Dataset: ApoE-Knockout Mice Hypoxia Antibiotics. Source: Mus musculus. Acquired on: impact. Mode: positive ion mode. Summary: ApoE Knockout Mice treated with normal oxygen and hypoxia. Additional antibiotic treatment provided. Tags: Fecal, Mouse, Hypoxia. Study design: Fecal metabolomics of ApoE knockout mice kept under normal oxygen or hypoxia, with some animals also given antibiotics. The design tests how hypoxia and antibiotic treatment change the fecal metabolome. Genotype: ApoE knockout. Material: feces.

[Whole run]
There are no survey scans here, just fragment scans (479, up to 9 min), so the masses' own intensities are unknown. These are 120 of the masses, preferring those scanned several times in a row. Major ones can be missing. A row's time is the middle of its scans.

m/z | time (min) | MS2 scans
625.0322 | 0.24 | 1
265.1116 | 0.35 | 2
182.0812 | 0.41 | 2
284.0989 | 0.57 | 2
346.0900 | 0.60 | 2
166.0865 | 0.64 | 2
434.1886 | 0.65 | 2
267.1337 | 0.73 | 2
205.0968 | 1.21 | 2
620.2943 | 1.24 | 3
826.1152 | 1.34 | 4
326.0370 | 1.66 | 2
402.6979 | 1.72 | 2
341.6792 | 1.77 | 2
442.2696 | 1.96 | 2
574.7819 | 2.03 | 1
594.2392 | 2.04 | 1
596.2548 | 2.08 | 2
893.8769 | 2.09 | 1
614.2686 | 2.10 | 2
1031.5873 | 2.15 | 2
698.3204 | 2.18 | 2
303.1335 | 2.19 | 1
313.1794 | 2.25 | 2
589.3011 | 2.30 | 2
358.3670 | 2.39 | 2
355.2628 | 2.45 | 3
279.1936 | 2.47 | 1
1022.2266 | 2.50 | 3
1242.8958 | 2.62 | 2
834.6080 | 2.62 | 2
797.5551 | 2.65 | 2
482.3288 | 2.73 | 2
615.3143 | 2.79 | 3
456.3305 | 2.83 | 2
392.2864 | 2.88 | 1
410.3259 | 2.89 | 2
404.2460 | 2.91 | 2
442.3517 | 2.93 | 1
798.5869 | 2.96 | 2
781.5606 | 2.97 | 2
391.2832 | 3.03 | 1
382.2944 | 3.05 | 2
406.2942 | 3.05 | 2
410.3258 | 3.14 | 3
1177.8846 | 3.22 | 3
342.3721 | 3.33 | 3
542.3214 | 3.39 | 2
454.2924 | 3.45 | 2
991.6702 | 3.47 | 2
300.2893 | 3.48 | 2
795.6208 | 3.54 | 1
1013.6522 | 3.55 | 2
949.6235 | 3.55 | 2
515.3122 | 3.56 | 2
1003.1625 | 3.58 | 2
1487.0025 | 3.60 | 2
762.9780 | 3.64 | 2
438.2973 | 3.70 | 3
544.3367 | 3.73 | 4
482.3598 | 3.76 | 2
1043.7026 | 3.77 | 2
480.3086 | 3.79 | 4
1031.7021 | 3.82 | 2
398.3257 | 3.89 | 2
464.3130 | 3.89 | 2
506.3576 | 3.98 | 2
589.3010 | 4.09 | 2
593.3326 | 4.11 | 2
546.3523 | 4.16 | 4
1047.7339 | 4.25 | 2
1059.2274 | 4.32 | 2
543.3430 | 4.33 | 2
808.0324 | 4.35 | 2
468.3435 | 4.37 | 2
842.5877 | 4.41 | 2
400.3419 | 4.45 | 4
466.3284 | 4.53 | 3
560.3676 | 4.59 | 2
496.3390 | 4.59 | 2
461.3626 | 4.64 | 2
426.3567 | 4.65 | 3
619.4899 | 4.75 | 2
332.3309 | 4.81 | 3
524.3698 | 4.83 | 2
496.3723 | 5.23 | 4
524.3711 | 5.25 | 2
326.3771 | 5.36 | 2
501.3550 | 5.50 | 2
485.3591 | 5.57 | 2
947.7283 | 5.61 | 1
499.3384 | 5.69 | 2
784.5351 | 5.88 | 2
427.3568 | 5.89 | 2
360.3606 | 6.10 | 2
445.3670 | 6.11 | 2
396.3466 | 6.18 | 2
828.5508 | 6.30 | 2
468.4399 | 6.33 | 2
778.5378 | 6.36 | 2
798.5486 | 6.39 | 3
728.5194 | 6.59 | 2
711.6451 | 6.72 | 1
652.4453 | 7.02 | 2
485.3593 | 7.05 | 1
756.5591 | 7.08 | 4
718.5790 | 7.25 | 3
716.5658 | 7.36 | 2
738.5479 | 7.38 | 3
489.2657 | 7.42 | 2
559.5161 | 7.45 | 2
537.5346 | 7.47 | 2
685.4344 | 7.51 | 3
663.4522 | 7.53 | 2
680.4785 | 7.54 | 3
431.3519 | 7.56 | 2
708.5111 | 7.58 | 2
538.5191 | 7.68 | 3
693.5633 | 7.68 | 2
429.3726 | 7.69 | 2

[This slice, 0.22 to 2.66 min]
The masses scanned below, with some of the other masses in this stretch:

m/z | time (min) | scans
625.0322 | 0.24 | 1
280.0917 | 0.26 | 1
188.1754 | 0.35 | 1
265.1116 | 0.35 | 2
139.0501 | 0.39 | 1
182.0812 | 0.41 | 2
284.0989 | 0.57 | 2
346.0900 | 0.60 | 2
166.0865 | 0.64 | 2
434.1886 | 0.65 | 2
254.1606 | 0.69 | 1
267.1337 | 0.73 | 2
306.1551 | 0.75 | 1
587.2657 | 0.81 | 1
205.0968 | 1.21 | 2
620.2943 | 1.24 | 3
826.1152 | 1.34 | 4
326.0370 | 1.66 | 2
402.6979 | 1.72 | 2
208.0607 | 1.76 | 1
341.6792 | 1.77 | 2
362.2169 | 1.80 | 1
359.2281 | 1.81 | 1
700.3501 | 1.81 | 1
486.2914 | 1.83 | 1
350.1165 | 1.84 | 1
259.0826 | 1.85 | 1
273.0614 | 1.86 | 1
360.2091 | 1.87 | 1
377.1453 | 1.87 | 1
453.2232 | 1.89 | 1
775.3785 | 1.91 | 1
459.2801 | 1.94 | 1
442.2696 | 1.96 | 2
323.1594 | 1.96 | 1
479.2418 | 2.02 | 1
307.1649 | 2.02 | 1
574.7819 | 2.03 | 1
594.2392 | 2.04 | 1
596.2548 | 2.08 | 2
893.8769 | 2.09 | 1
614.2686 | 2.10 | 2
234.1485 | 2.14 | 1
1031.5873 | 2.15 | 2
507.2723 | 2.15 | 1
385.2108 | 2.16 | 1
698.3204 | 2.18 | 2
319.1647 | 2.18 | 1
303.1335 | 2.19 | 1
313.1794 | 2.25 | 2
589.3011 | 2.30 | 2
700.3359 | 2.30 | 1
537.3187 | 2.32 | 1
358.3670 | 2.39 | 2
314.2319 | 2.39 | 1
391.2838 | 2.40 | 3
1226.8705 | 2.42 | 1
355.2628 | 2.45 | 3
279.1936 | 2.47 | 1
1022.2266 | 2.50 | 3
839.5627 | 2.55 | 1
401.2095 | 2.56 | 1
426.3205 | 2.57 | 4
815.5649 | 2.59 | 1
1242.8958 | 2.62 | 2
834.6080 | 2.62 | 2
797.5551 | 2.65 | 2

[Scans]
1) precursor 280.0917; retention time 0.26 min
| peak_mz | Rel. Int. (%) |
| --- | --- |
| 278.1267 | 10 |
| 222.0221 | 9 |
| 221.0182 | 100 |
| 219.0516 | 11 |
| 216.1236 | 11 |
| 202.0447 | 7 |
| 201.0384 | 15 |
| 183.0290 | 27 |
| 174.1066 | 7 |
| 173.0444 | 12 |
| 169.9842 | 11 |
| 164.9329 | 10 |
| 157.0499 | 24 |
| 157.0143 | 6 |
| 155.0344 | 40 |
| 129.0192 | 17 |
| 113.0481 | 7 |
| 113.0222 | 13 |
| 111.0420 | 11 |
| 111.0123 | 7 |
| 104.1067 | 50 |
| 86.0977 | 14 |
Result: [M+Na]+ of C8H20NO6P; best candidate, uncertain: Glycero-3-phosphocholine, C[N+](C)(C)CCOP(=O)([O-])OCC(O)CO.
Peak formulas, by exact mass:
- m/z 104.1067 C5H14NO+
- m/z 111.0420 C4H8NaO2+
- m/z 113.0222 C5H5O3+
- m/z 221.0182 C5H11NaO6P+ (C3H9N lost)
Structure candidates for C8H20NO6P [M+Na]+, most likely first:
- Glycero-3-phosphocholine, C[N+](C)(C)CCOP(=O)([O-])OCC(O)CO: 0.58
- beta-glycerylphosphocholine, C[N+](C)(C)CCOP(=O)([O-])OC(CO)CO: 0.08
- not listed: 0.34

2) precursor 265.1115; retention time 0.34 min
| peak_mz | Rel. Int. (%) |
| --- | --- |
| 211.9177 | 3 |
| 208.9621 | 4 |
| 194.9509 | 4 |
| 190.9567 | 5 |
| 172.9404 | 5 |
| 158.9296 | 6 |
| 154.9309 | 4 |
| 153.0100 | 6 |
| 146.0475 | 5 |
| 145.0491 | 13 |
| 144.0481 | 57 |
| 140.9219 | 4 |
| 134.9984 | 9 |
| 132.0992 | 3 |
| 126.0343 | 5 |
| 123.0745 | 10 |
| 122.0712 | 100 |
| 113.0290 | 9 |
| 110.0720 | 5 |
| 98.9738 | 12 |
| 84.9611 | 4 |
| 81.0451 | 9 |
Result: Composition C12H17N4OS+; not identified further. Class: Diazines.
Peak formulas, by exact mass:
- m/z 81.0451 C4H5N2+
- m/z 122.0712 C6H8N3+
- m/z 144.0481 C6H10NOS+

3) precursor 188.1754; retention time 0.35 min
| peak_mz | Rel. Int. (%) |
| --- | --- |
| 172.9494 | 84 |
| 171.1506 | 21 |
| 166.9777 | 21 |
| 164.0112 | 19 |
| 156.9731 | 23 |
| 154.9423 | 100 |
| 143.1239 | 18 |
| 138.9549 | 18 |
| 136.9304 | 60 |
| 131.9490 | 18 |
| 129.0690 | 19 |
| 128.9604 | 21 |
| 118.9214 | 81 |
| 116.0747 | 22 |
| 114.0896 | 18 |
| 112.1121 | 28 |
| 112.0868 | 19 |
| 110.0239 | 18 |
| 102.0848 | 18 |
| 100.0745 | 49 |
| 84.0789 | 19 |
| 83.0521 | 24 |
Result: Ion formula probably C9H22N3O+. This spectrum alone may not be enough to confirm it. Much of the strong signal is not assigned to this ion.

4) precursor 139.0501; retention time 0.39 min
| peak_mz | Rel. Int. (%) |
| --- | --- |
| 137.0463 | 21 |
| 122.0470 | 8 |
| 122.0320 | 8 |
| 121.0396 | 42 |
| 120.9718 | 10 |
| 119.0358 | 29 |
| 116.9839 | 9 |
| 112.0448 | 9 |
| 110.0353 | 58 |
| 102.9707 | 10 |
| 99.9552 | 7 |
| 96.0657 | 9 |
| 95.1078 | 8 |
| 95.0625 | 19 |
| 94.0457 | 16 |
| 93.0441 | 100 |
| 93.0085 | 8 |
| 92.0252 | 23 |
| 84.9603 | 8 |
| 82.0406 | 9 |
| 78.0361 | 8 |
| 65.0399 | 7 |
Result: [M+H]+ of C6H6N2O2, probably Urocanic acid, O=C(O)C=Cc1cnc[nH]1.

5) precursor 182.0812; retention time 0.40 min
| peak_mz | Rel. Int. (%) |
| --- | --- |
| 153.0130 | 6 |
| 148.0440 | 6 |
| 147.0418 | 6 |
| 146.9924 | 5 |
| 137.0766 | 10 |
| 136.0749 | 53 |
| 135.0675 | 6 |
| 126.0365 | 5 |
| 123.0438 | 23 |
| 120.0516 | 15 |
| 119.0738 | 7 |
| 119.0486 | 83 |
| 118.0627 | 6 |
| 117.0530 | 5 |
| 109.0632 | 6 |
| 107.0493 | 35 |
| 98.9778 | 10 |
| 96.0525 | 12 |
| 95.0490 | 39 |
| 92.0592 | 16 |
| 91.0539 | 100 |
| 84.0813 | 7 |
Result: Tentative: Tyrosine (C9H11NO3, [M+H]+), NC(Cc1ccc(O)cc1)C(=O)O, or a close isomer. Ambiguous: 3-Hydroxyphenylalanine (NC(Cc1cccc(O)c1)C(=O)O) fits too.
Peak formulas, by exact mass:
- m/z 91.0539 C7H7+ (C2H5NO3 lost)
- m/z 95.0490 C6H7O+ (C3H5NO2 lost)
- m/z 107.0493 C7H7O+ (C2H5NO2 lost)
- m/z 119.0486 C8H7O+ (CH5NO2 lost)
- m/z 123.0438 C7H7O2+ (C2H5NO lost)
- m/z 136.0749 C8H10NO+ (CH2O2 lost)

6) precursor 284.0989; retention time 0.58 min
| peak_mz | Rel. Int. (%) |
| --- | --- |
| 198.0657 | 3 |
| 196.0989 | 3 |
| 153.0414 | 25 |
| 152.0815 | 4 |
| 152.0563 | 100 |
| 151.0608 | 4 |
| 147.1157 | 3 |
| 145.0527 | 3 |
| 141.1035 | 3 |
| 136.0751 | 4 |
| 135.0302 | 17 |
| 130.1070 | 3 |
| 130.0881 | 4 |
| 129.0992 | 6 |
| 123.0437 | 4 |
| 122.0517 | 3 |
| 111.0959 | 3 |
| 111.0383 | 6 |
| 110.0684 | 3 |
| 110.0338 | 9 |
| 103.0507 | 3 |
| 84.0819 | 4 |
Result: Likely formula C10H13N5O5 ([M+H]+, ion C10H14N5O5+). Class: Purine nucleosides.
Peak formulas, by exact mass:
- m/z 110.0338 C4H4N3O+
- m/z 123.0437 C7H7O2+
- m/z 135.0302 C5H3N4O+
- m/z 136.0751 C8H10NO+
- m/z 151.0608 C6H7N4O+
- m/z 152.0563 C5H6N5O+
- m/z 153.0414 C7H7NO3+•
Structure candidates for C10H13N5O5 [M+H]+, most likely first:
- Guanosine, Nc1nc2c(ncn2C2OC(CO)C(O)C2O)c(=O)[nH]1: 0.40
- not listed: 0.60

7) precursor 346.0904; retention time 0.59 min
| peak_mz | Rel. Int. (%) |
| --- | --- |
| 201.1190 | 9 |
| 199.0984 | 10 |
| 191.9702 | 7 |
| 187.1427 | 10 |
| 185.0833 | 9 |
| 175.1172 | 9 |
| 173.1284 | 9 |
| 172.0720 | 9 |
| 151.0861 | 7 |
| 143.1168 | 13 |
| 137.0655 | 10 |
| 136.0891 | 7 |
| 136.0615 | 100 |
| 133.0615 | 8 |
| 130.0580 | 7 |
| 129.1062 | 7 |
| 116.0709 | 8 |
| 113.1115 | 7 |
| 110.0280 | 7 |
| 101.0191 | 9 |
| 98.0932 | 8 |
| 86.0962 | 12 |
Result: Ion formula probably C15H17NNaO7+. This spectrum alone may not be enough to confirm it.

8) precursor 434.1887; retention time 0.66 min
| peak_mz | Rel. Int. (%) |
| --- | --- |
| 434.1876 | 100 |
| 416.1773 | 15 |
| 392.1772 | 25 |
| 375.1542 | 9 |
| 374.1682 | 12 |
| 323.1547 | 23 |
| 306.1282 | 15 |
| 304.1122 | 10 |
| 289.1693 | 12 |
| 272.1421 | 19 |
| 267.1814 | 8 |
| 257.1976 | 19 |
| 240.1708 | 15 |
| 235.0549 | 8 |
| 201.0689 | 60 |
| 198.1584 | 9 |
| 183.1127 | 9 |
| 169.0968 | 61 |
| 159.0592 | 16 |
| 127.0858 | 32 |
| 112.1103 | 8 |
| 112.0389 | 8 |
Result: Likely formula C17H31N5O4S2 ([M+H]+, ion C17H32N5O4S2+). Class: Carboxylic acids and derivatives.
Peak formulas, by exact mass:
- m/z 112.0389 C5H6NO2+
- m/z 127.0858 C6H11N2O+
- m/z 159.0592 C6H11N2OS+
- m/z 169.0968 C8H13N2O2+
- m/z 183.1127 C9H15N2O2+
- m/z 240.1708 C12H22N3O2+
- m/z 257.1976 C12H25N4O2+
- m/z 267.1814 C13H23N4O2+
- m/z 272.1421 C12H22N3O2S+
- m/z 289.1693 C12H25N4O2S+
- m/z 304.1122 C15H18N3O2S+
- m/z 306.1282 C12H24N3O2S2+
- m/z 374.1682 C15H28N5O2S2+ (C2H4O2 lost)
- m/z 392.1772 C15H30N5O3S2+ (C2H2O lost)
- m/z 416.1773 C17H30N5O3S2+ (H2O lost)
- m/z 434.1876 C17H32N5O4S2+ (precursor)

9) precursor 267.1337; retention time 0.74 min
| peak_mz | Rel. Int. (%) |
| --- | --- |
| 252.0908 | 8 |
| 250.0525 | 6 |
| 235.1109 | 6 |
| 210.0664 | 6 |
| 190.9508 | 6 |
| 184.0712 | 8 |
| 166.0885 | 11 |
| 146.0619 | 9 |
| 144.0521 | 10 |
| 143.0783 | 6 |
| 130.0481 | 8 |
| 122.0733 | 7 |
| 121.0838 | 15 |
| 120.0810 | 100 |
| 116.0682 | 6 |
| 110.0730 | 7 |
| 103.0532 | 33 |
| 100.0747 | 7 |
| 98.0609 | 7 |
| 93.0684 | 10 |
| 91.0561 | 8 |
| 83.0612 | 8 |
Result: Ion formula probably C13H19N2O4+. Class: Carboxylic acids and derivatives.
Peak formulas, by exact mass:
- m/z 83.0612 C4H7N2+
- m/z 100.0747 C5H10NO+
- m/z 103.0532 C8H7+
- m/z 120.0810 C8H10N+

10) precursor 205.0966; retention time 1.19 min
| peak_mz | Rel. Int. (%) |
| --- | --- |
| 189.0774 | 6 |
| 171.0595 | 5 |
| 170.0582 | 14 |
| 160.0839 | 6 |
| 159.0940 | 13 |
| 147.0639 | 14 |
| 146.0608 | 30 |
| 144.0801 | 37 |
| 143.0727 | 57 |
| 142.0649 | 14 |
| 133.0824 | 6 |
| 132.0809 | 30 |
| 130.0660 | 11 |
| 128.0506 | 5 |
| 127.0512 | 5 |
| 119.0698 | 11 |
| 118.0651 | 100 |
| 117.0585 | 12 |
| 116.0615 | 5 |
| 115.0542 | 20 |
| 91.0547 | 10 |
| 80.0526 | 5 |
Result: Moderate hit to Tryptophan, NC(Cc1c[nH]c2ccccc12)C(=O)O; C11H12N2O2 as [M+H]+. The formula is firmer than the structure. Compound class: Indoles and derivatives.
Peak formulas, by exact mass:
- m/z 91.0547 C7H7+
- m/z 115.0542 C9H7+ (C2H6N2O2 lost)
- m/z 118.0651 C8H8N+ (C3H5NO2 lost)
- m/z 132.0809 C9H10N+ (C2H3NO2 lost)
- m/z 142.0649 C10H8N+ (CH5NO2 lost)
- m/z 143.0727 C10H9N+•
- m/z 144.0801 C10H10N+ (CH3NO2 lost)

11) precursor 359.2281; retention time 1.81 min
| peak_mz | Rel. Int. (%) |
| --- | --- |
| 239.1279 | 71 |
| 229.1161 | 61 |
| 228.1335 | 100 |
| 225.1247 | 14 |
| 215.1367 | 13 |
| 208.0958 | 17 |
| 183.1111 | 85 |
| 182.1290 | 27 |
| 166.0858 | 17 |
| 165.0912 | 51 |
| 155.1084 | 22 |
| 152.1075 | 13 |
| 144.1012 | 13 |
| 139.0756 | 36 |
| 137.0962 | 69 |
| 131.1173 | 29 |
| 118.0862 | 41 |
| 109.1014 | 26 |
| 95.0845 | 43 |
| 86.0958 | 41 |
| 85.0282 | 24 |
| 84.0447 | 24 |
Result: Likely formula C16H30N4O5 ([M+H]+, ion C16H31N4O5+).
Peak formulas, by exact mass:
- m/z 84.0447 C4H6NO+
- m/z 85.0282 C4H5O2+
- m/z 86.0958 C5H12N+
- m/z 95.0845 C7H11+
- m/z 109.1014 C8H13+
- m/z 118.0862 C5H12NO2+
- m/z 131.1173 C6H15N2O+
- m/z 137.0962 C9H13O+
- m/z 139.0756 C8H11O2+
- m/z 144.1012 C7H14NO2+
- m/z 152.1075 C9H14NO+
- m/z 165.0912 C10H13O2+
- m/z 166.0858 C9H12NO2+
- m/z 182.1290 C9H16N3O+
- m/z 225.1247 C14H15N3+•
- m/z 228.1335 C10H18N3O3+
- m/z 239.1279 C13H19O4+

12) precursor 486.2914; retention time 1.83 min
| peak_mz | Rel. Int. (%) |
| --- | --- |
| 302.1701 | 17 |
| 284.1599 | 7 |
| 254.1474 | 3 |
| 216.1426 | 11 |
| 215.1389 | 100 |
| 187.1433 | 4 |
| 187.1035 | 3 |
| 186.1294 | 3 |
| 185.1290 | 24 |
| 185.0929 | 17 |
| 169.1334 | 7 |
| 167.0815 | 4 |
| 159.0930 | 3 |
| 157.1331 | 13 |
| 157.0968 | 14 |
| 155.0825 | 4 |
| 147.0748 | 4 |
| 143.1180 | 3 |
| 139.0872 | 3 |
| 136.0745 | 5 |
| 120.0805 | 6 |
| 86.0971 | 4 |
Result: Likely formula C22H39N5O7 ([M+H]+, ion C22H40N5O7+). Class: Polypeptides.
Peak formulas, by exact mass:
- m/z 86.0971 C5H12N+
- m/z 120.0805 C8H10N+
- m/z 157.0968 C7H13N2O2+
- m/z 157.1331 C8H17N2O+
- m/z 167.0815 C8H11N2O2+
- m/z 169.1334 C9H17N2O+
- m/z 185.1290 C9H17N2O2+
- m/z 215.1389 C10H19N2O3+
- m/z 284.1599 C13H22N3O4+
- m/z 302.1701 C13H24N3O5+
Structure candidates for C22H39N5O7 [M+H]+, most likely first:
- CC(C)CC(N)C(=O)NC(C)C(=O)NC(CO)C(=O)N1CCCC1C(=O)NC(C(=O)O)C(C)C (in silico): 0.09
- CC(C)CC(NC(=O)C(C)N)C(=O)NC(CO)C(=O)N1CCCC1C(=O)NC(C(=O)O)C(C)C (in silico): 0.03
- not listed: 0.88

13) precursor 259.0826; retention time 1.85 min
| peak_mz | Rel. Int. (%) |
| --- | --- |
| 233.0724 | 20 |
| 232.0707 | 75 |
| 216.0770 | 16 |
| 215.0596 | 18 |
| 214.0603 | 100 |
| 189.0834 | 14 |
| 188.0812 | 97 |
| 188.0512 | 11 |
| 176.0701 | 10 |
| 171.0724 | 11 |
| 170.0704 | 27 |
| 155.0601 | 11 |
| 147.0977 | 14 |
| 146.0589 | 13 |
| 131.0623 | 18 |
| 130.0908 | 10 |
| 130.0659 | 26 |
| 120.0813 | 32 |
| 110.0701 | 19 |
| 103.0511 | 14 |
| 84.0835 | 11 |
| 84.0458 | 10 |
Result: Likely formula C12H10N4O3 ([M+H]+, ion C12H11N4O3+).
Peak formulas, by exact mass:
- m/z 146.0589 C9H8NO+
- m/z 155.0601 C10H7N2+
- m/z 170.0704 C10H8N3+ (C2H3NO3 lost)
- m/z 176.0701 C10H10NO2+ (C2HN3O lost)
- m/z 188.0812 C10H10N3O+ (C2HNO2 lost)
- m/z 214.0603 C11H8N3O2+ (CH3NO lost)
- m/z 216.0770 C11H10N3O2+ (HNCO lost)
- m/z 232.0707 C11H10N3O3+ (HCN lost)
Structure candidates for C12H10N4O3 [M+H]+, most likely first:
- 11-hydroxylumichrome, Cc1cc2nc3[nH]c(=O)[nH]c(=O)c3nc2cc1CO: 0.30
- 8-(hydroxymethyl)-7-methyl-1H-benzo[g]pteridine-2,4-dione, Cc1cc2nc3c(=O)[nH]c(=O)nc-3[nH]c2cc1CO (in silico): 0.06
- not listed: 0.64

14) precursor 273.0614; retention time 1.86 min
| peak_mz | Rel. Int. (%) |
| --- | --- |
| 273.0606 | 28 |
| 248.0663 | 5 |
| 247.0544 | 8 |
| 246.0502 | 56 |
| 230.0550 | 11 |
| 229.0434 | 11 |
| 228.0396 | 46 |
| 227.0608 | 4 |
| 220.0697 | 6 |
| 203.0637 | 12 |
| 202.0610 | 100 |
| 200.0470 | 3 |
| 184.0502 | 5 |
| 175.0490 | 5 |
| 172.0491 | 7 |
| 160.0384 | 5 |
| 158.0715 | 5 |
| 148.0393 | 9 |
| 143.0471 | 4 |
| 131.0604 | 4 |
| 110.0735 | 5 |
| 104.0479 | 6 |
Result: Likely formula C12H8N4O4 ([M+H]+, ion C12H9N4O4+). Class: Pteridines and derivatives.
Peak formulas, by exact mass:
- m/z 148.0393 C8H6NO2+
- m/z 158.0715 C9H8N3+
- m/z 160.0384 C9H6NO2+
- m/z 175.0490 C9H7N2O2+ (C3H2N2O2 lost)
- m/z 184.0502 C10H6N3O+ (C2H3NO3 lost)
- m/z 202.0610 C10H8N3O2+ (C2HNO2 lost)
- m/z 228.0396 C11H6N3O3+ (CH3NO lost)
- m/z 230.0550 C11H8N3O3+ (HNCO lost)
- m/z 246.0502 C11H8N3O4+ (HCN lost)
- m/z 273.0606 C12H9N4O4+ (precursor)
Structure candidates for C12H8N4O4 [M+H]+, most likely first:
- 10-methyl-2,4-dioxobenzo[g]pteridine-7-carboxylic acid, Cn1c2nc(=O)[nH]c(=O)c-2nc2cc(C(=O)O)ccc21: 0.25
- 7-methyl-2,4-dioxo-1H-benzo[g]pteridine-8-carboxylic acid, Cc1cc2nc3c(=O)[nH]c(=O)[nH]c3nc2cc1C(=O)O: 0.18
- 8-methyl-2,4-dioxo-1H-benzo[g]pteridine-7-carboxylic acid, Cc1cc2nc3[nH]c(=O)[nH]c(=O)c3nc2cc1C(=O)O: 0.11
- 4-(2,6-dioxo-3,5-dihydropurin-8-yl)benzoic acid, O=C1NC(=O)C2N=C(c3ccc(C(=O)O)cc3)N=C2N1: 0.05
- not listed: 0.41

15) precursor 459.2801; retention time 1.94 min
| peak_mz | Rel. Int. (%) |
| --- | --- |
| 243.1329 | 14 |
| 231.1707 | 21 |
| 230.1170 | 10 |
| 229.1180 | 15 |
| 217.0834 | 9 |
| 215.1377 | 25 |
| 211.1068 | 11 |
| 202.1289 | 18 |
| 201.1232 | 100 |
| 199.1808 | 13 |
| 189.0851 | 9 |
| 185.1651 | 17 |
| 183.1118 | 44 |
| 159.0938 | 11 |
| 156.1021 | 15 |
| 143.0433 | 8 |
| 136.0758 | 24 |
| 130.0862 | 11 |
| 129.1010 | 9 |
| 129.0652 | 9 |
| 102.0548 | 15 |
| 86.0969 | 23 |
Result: Likely formula C21H38N4O7 ([M+H]+, ion C21H39N4O7+).
Peak formulas, by exact mass:
- m/z 86.0969 C5H12N+
- m/z 102.0548 C4H8NO2+
- m/z 129.0652 C5H9N2O2+
- m/z 129.1010 C6H13N2O+
- m/z 130.0862 C6H12NO2+
- m/z 136.0758 C8H10NO+
- m/z 156.1021 C8H14NO2+
- m/z 183.1118 C9H15N2O2+
- m/z 185.1651 C10H21N2O+
- m/z 199.1808 C11H23N2O+
- m/z 201.1232 C9H17N2O3+
- m/z 211.1068 C10H15N2O3+
- m/z 215.1377 C10H19N2O3+
- m/z 229.1180 C10H17N2O4+
- m/z 230.1170 C14H16NO2+
- m/z 231.1707 C11H23N2O3+
- m/z 243.1329 C11H19N2O4+
Structure candidates for C21H38N4O7 [M+H]+, most likely first:
- CC(C)CC(NC(=O)C(NC(=O)C(N)CCC(=O)O)C(C)C)C(=O)NC(C(=O)O)C(C)C (in silico): 0.11
- CCC(C)C(NC(=O)C(NC(=O)C(N)CCC(=O)O)C(C)C)C(=O)NC(C(=O)O)C(C)C (in silico): 0.04
- not listed: 0.85

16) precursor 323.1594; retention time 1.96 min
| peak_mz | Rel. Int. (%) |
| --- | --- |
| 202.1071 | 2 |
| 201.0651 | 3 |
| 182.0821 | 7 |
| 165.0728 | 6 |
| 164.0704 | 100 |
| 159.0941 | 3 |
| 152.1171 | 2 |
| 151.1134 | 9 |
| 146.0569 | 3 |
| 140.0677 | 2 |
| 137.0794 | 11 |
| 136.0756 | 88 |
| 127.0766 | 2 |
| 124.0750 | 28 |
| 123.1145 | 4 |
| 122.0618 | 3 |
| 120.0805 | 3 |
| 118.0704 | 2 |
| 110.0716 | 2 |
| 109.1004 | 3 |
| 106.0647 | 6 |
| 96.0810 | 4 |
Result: Composition C16H23N2O5+; not identified further.
Peak formulas, by exact mass:
- m/z 96.0810 C6H10N+
- m/z 106.0647 C7H8N+
- m/z 124.0750 C7H10NO+
- m/z 136.0756 C8H10NO+
- m/z 164.0704 C9H10NO2+

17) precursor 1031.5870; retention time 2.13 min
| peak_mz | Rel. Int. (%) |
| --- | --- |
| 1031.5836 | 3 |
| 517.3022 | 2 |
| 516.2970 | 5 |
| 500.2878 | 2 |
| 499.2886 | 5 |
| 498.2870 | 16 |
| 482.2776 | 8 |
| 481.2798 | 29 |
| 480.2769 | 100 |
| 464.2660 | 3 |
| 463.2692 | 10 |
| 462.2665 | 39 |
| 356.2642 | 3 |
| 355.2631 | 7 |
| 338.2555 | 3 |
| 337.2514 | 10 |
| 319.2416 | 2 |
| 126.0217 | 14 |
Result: Composition C52H91N2O14S2+; not identified further.
Peak formulas, by exact mass:
- m/z 126.0217 C2H8NO3S+
- m/z 355.2631 C24H35O2+
- m/z 482.2776 C22H44NO8S+
- m/z 1031.5836 C52H91N2O14S2+ (precursor)

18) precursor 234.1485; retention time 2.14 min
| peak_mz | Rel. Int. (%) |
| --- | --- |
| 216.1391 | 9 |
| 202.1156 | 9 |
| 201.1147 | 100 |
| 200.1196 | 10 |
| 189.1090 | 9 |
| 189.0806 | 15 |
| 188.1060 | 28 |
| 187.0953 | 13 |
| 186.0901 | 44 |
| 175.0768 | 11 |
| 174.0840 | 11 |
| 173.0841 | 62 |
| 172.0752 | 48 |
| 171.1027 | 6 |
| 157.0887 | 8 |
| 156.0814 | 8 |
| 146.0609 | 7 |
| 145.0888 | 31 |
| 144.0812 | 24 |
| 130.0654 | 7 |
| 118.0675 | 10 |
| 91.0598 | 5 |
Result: Composition C14H20NO2+; not identified further. Class: Indoles and derivatives.
Peak formulas, by exact mass:
- m/z 130.0654 C9H8N+
- m/z 144.0812 C10H10N+ (C4H10O2 lost)
- m/z 145.0888 C10H11N+•
- m/z 156.0814 C11H10N+
- m/z 172.0752 C11H10NO+
- m/z 173.0841 C11H11NO+•
- m/z 186.0901 C12H12NO+
- m/z 188.1060 C12H14NO+ (C2H6O lost)
- m/z 201.1147 C13H15NO+•

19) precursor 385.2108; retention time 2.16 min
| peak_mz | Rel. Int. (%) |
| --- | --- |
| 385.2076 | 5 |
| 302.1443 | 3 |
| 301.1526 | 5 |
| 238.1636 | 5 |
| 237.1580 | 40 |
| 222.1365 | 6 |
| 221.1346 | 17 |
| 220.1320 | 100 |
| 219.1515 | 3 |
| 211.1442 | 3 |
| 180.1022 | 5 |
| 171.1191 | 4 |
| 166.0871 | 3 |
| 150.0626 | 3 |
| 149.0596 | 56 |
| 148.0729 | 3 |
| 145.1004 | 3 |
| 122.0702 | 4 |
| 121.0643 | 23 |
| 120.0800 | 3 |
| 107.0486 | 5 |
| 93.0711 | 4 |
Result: Composition C22H29N2O4+; not identified further.
Peak formulas, by exact mass:
- m/z 107.0486 C7H7O+
- m/z 121.0643 C8H9O+
- m/z 149.0596 C9H9O2+
- m/z 180.1022 C10H14NO2+
- m/z 220.1320 C13H18NO2+
- m/z 301.1526 C17H21N2O3+ (C5H8O lost)
- m/z 385.2076 C22H29N2O4+ (precursor)

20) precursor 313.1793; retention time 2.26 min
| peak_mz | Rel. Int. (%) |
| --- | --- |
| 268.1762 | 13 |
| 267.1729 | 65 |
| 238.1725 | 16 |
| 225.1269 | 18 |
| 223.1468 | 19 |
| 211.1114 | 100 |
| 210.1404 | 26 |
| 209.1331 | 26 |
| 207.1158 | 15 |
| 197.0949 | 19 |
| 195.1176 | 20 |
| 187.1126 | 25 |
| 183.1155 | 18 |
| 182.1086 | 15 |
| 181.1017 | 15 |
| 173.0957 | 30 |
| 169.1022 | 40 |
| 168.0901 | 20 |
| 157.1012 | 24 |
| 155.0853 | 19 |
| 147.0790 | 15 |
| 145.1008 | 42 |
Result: Likely formula C20H24O3 ([M+H]+, ion C20H25O3+).
Peak formulas, by exact mass:
- m/z 145.1008 C11H13+
- m/z 155.0853 C12H11+
- m/z 157.1012 C12H13+
- m/z 173.0957 C12H13O+
- m/z 181.1017 C14H13+
- m/z 182.1086 C14H14+•
- m/z 183.1155 C14H15+
- m/z 197.0949 C14H13O+
- m/z 207.1158 C16H15+
- m/z 209.1331 C16H17+
- m/z 210.1404 C16H18+•
- m/z 211.1114 C15H15O+
- m/z 223.1468 C17H19+ (C3H6O3 lost)
- m/z 225.1269 C16H17O+ (C4H8O2 lost)
- m/z 267.1729 C19H23O+ (CH2O2 lost)
Structure candidates for C20H24O3 [M+H]+, most likely first:
- CCc1c(C)ccc2c1C(=O)CC1C3(C)CCCC21COC3=O: 0.26
- C=C(C)c1ccc2c(c1)C(=O)CC1C(C)(C(=O)O)CCCC21C (in silico): 0.08
- CCc1c(C)ccc2c1C(=O)CC1C3(C)CCCC21OCC3=O: 0.04
- not listed: 0.62

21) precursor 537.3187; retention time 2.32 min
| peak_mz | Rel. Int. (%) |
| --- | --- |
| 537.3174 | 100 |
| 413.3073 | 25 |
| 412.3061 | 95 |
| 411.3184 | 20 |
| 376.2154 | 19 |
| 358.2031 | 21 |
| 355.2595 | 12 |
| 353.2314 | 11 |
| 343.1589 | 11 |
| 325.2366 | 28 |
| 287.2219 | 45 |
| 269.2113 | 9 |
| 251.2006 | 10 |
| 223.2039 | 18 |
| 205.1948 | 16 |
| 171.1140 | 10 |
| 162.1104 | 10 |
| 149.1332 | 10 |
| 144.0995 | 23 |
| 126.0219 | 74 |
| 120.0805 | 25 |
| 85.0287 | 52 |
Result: Likely formula C25H48N2O8S ([M+H]+, ion C25H49N2O8S+). Class: Fatty Acyls.
Peak formulas, by exact mass:
- m/z 85.0287 C4H5O2+
- m/z 120.0805 C8H10N+
- m/z 126.0219 C2H8NO3S+
- m/z 205.1948 C15H25+
- m/z 251.2006 C16H27O2+
- m/z 269.2113 C16H29O3+
- m/z 287.2219 C16H31O4+
- m/z 325.2366 C19H33O4+
- m/z 353.2314 C20H33O5+
- m/z 355.2595 C19H35N2O4+
- m/z 358.2031 C18H32NO4S+
- m/z 376.2154 C18H34NO5S+
- m/z 412.3061 C23H42NO5+
- m/z 537.3174 C25H49N2O8S+ (precursor)
Structure candidates for C25H48N2O8S [M+H]+, most likely first:
- C[N+](C)(C)CC(CC(=O)[O-])OC(=O)CCCCCCCCCCCCCCC(=O)NCCS(=O)(=O)O (in silico): 0.22
- not listed: 0.78

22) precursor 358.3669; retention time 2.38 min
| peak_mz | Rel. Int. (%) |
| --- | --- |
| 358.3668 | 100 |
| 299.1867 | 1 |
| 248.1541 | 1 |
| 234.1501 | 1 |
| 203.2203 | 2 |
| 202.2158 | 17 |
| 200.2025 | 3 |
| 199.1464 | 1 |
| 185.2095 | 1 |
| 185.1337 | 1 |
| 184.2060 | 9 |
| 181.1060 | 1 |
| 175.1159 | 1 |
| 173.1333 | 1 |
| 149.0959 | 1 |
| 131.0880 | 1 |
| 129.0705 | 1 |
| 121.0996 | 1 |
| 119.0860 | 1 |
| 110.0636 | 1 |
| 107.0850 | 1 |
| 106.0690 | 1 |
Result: Composition C22H48NO2+; not identified further.
Peak formulas, by exact mass:
- m/z 107.0850 C8H11+
- m/z 184.2060 C12H26N+
- m/z 202.2158 C12H28NO+
- m/z 358.3668 C22H48NO2+ (precursor)

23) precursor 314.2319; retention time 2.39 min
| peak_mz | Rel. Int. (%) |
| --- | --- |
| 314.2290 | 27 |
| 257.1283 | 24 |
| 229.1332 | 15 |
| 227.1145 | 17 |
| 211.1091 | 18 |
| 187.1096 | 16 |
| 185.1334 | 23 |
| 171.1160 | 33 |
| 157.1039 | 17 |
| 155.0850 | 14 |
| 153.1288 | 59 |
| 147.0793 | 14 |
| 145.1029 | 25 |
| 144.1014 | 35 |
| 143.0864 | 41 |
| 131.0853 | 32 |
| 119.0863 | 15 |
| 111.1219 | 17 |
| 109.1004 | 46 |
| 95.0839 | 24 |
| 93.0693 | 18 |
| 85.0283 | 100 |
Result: Fragments are those of a acylcarnitine. Mass fits CAR 10:1, C17H31NO4, as [M+H]+.
Peak formulas, by exact mass:
- m/z 85.0283 C4H5O2+
- m/z 93.0693 C7H9+
- m/z 109.1004 C8H13+
- m/z 131.0853 C10H11+
- m/z 144.1014 C7H14NO2+
- m/z 147.0793 C10H11O+
- m/z 155.0850 C12H11+
- m/z 171.1160 C13H15+
- m/z 314.2290 C17H32NO4+ (precursor)

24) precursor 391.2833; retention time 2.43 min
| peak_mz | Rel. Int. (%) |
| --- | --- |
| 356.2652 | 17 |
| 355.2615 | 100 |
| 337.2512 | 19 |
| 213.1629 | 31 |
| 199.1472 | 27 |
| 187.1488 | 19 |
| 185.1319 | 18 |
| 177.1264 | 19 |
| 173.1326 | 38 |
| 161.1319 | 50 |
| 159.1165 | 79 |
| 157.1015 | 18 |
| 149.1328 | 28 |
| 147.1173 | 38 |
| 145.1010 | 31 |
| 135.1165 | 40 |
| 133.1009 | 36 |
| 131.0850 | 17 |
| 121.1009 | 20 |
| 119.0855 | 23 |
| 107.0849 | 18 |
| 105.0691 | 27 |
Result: Likely formula C24H38O4 ([M+H]+, ion C24H39O4+).
Peak formulas, by exact mass:
- m/z 105.0691 C8H9+
- m/z 107.0849 C8H11+
- m/z 119.0855 C9H11+
- m/z 121.1009 C9H13+
- m/z 131.0850 C10H11+
- m/z 133.1009 C10H13+
- m/z 135.1165 C10H15+
- m/z 145.1010 C11H13+
- m/z 147.1173 C11H15+
- m/z 149.1328 C11H17+
- m/z 157.1015 C12H13+
- m/z 159.1165 C12H15+
- m/z 161.1319 C12H17+
- m/z 173.1326 C13H17+
- m/z 177.1264 C12H17O+
- m/z 185.1319 C14H17+
- m/z 199.1472 C15H19+
- m/z 213.1629 C16H21+
- m/z 337.2512 C24H33O+ (3 H2O lost)
- m/z 355.2615 C24H35O2+ (2 H2O lost)
Structure candidates, most likely first:
- CC(CCC(=O)O)C1CCC2C3CC(=O)C4CC(O)CCC4(C)C3CCC12C as [M+H]+: 0.16
- 3beta,7beta-Dihydroxychol-5-en-24-oic Acid, CC(CCC(=O)O)C1CCC2C3C(O)C=C4CC(O)CCC4(C)C3CCC12C as [M+H]+: 0.06
- Muricholic acid, CC(CCC(=O)O)C1CCC2C3C(O)C(O)C4CC(O)CCC4(C)C3CCC12C as [M+H-H2O]+: 0.04
- 12alpha-hydroxy-3-oxo-5beta-cholan-24-oate, CC(CCC(=O)O)C1CCC2C3CCC4CC(=O)CCC4(C)C3CC(O)C12C as [M+H]+: 0.04
- not listed: 0.70

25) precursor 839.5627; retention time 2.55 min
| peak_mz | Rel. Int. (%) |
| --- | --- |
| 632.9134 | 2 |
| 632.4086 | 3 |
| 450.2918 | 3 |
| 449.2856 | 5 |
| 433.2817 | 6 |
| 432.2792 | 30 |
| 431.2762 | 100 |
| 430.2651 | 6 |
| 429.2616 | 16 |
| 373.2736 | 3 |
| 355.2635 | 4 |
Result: Composition C48H80NaO10+; not identified further. Class: Steroids and steroid derivatives.
Peak formulas, by exact mass:
- m/z 449.2856 C24H42NaO6+

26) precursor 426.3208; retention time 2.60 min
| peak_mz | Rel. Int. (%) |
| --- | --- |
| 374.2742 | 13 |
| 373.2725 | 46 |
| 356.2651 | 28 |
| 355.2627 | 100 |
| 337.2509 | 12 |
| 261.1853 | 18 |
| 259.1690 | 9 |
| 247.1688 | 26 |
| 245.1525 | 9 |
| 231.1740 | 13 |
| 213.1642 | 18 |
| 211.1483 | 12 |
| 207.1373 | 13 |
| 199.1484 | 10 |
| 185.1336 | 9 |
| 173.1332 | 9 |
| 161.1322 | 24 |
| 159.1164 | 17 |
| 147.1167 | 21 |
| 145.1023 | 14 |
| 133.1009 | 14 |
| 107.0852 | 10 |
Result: Tentative: cholic acid (C24H40O5, [M+NH4]+), C1CC2C3C(O)CC4CC(O)CCC4(C)C3CC(O)C2(C)C1C(C)CCC(=O)O, or a close isomer. (Steroids and steroid derivatives).
Peak formulas, by exact mass:
- m/z 107.0852 C8H11+
- m/z 133.1009 C10H13+
- m/z 147.1167 C11H15+
- m/z 159.1164 C12H15+
- m/z 161.1322 C12H17+
- m/z 199.1484 C15H19+
- m/z 211.1483 C16H19+
- m/z 213.1642 C16H21+
- m/z 337.2509 C24H33O+
- m/z 355.2627 C24H35O2+

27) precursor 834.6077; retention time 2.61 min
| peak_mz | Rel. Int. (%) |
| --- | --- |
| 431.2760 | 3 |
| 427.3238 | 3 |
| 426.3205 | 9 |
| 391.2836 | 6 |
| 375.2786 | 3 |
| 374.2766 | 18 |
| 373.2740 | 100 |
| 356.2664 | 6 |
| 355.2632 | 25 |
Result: Elutes with scan 26, and the two masses fit one molecule, C24H40O5, as [M+NH4]+ there and [2M+NH4]+ here. The ion is then C48H84NO10+.
Peak formulas, by exact mass:
- m/z 355.2632 C24H35O2+
- m/z 373.2740 C24H37O3+
- m/z 391.2836 C24H39O4+
- m/z 426.3205 C24H44NO5+

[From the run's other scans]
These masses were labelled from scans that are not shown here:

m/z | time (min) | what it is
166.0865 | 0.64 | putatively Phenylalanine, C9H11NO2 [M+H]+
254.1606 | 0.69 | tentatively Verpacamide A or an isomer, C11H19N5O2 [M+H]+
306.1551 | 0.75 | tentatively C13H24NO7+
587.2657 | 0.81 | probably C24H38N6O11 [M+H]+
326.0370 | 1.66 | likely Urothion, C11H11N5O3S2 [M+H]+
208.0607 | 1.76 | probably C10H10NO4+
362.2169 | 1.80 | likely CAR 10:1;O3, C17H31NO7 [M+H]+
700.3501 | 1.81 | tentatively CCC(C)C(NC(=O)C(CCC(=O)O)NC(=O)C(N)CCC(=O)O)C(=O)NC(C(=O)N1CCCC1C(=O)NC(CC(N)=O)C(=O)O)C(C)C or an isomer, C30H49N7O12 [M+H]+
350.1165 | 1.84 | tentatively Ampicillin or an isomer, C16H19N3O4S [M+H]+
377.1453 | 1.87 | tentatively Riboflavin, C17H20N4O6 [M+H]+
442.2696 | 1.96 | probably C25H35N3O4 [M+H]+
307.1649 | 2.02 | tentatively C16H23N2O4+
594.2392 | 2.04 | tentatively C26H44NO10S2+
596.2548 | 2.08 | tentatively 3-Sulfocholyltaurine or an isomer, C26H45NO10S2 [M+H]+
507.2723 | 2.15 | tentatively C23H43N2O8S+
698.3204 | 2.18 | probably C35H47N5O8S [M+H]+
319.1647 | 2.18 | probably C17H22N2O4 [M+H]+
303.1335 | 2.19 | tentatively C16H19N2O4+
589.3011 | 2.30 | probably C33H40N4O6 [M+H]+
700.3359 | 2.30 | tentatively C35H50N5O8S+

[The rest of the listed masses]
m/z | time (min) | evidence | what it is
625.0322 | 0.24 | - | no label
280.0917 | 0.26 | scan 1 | tentatively Glycero-3-phosphocholine, C8H20NO6P [M+Na]+
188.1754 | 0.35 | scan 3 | tentatively C9H22N3O+ (the spectrum may be mixed)
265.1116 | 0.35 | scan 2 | C12H17N4OS+
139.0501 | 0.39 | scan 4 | likely Urocanic acid, C6H6N2O2 [M+H]+
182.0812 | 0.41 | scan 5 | tentatively Tyrosine or an isomer, C9H11NO3 [M+H]+
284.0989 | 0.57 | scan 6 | probably C10H13N5O5 [M+H]+
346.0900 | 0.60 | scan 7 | tentatively C15H17NNaO7+
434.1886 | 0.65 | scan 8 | probably C17H31N5O4S2 [M+H]+
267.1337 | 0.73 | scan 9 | tentatively C13H19N2O4+
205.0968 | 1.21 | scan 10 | tentatively Tryptophan or an isomer, C11H12N2O2 [M+H]+
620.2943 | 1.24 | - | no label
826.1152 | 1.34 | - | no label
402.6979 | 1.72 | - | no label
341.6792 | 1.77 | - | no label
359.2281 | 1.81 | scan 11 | probably C16H30N4O5 [M+H]+
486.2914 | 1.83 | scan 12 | probably C22H39N5O7 [M+H]+
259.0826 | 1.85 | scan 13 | probably C12H10N4O3 [M+H]+
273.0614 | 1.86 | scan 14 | probably C12H8N4O4 [M+H]+
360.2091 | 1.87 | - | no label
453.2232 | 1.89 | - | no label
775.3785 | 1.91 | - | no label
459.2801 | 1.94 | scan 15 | probably C21H38N4O7 [M+H]+
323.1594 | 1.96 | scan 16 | C16H23N2O5+
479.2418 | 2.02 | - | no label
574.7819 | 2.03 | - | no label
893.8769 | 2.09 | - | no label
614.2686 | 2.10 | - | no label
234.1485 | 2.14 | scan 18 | C14H20NO2+
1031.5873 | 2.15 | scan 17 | C52H91N2O14S2+
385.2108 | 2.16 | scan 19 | C22H29N2O4+
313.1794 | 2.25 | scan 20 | probably C20H24O3 [M+H]+
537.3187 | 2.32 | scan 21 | probably C25H48N2O8S [M+H]+
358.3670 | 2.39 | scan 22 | C22H48NO2+
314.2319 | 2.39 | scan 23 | CAR 10:1, C17H31NO4 [M+H]+
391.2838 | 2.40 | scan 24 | probably C24H38O4 [M+H]+
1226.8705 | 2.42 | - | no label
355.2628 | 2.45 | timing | probably [M+H-2H2O]+ of the molecule that gives 391.2838 (C24H38O4)
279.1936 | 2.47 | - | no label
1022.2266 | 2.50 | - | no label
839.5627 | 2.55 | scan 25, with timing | probably [2M+Na]+ of the molecule that gives 426.3205 (tentatively cholic acid or an isomer)
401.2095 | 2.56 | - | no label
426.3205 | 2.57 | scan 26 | tentatively cholic acid or an isomer, C24H40O5 [M+NH4]+
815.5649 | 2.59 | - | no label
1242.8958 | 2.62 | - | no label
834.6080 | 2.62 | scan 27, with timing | probably [2M+NH4]+ of the molecule that gives 426.3205 (tentatively cholic acid or an isomer)
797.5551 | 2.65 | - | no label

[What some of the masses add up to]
- At 2.40 min, 2 masses probably come from one molecule, C24H38O4: 391.2838 [M+H]+ and 355.2628 [M+H-2H2O]+.
- At 2.57 min, 3 masses probably come from one molecule, tentatively cholic acid or an isomer (C24H40O5): 426.3205 [M+NH4]+, 839.5627 [2M+Na]+ and 834.6080 [2M+NH4]+.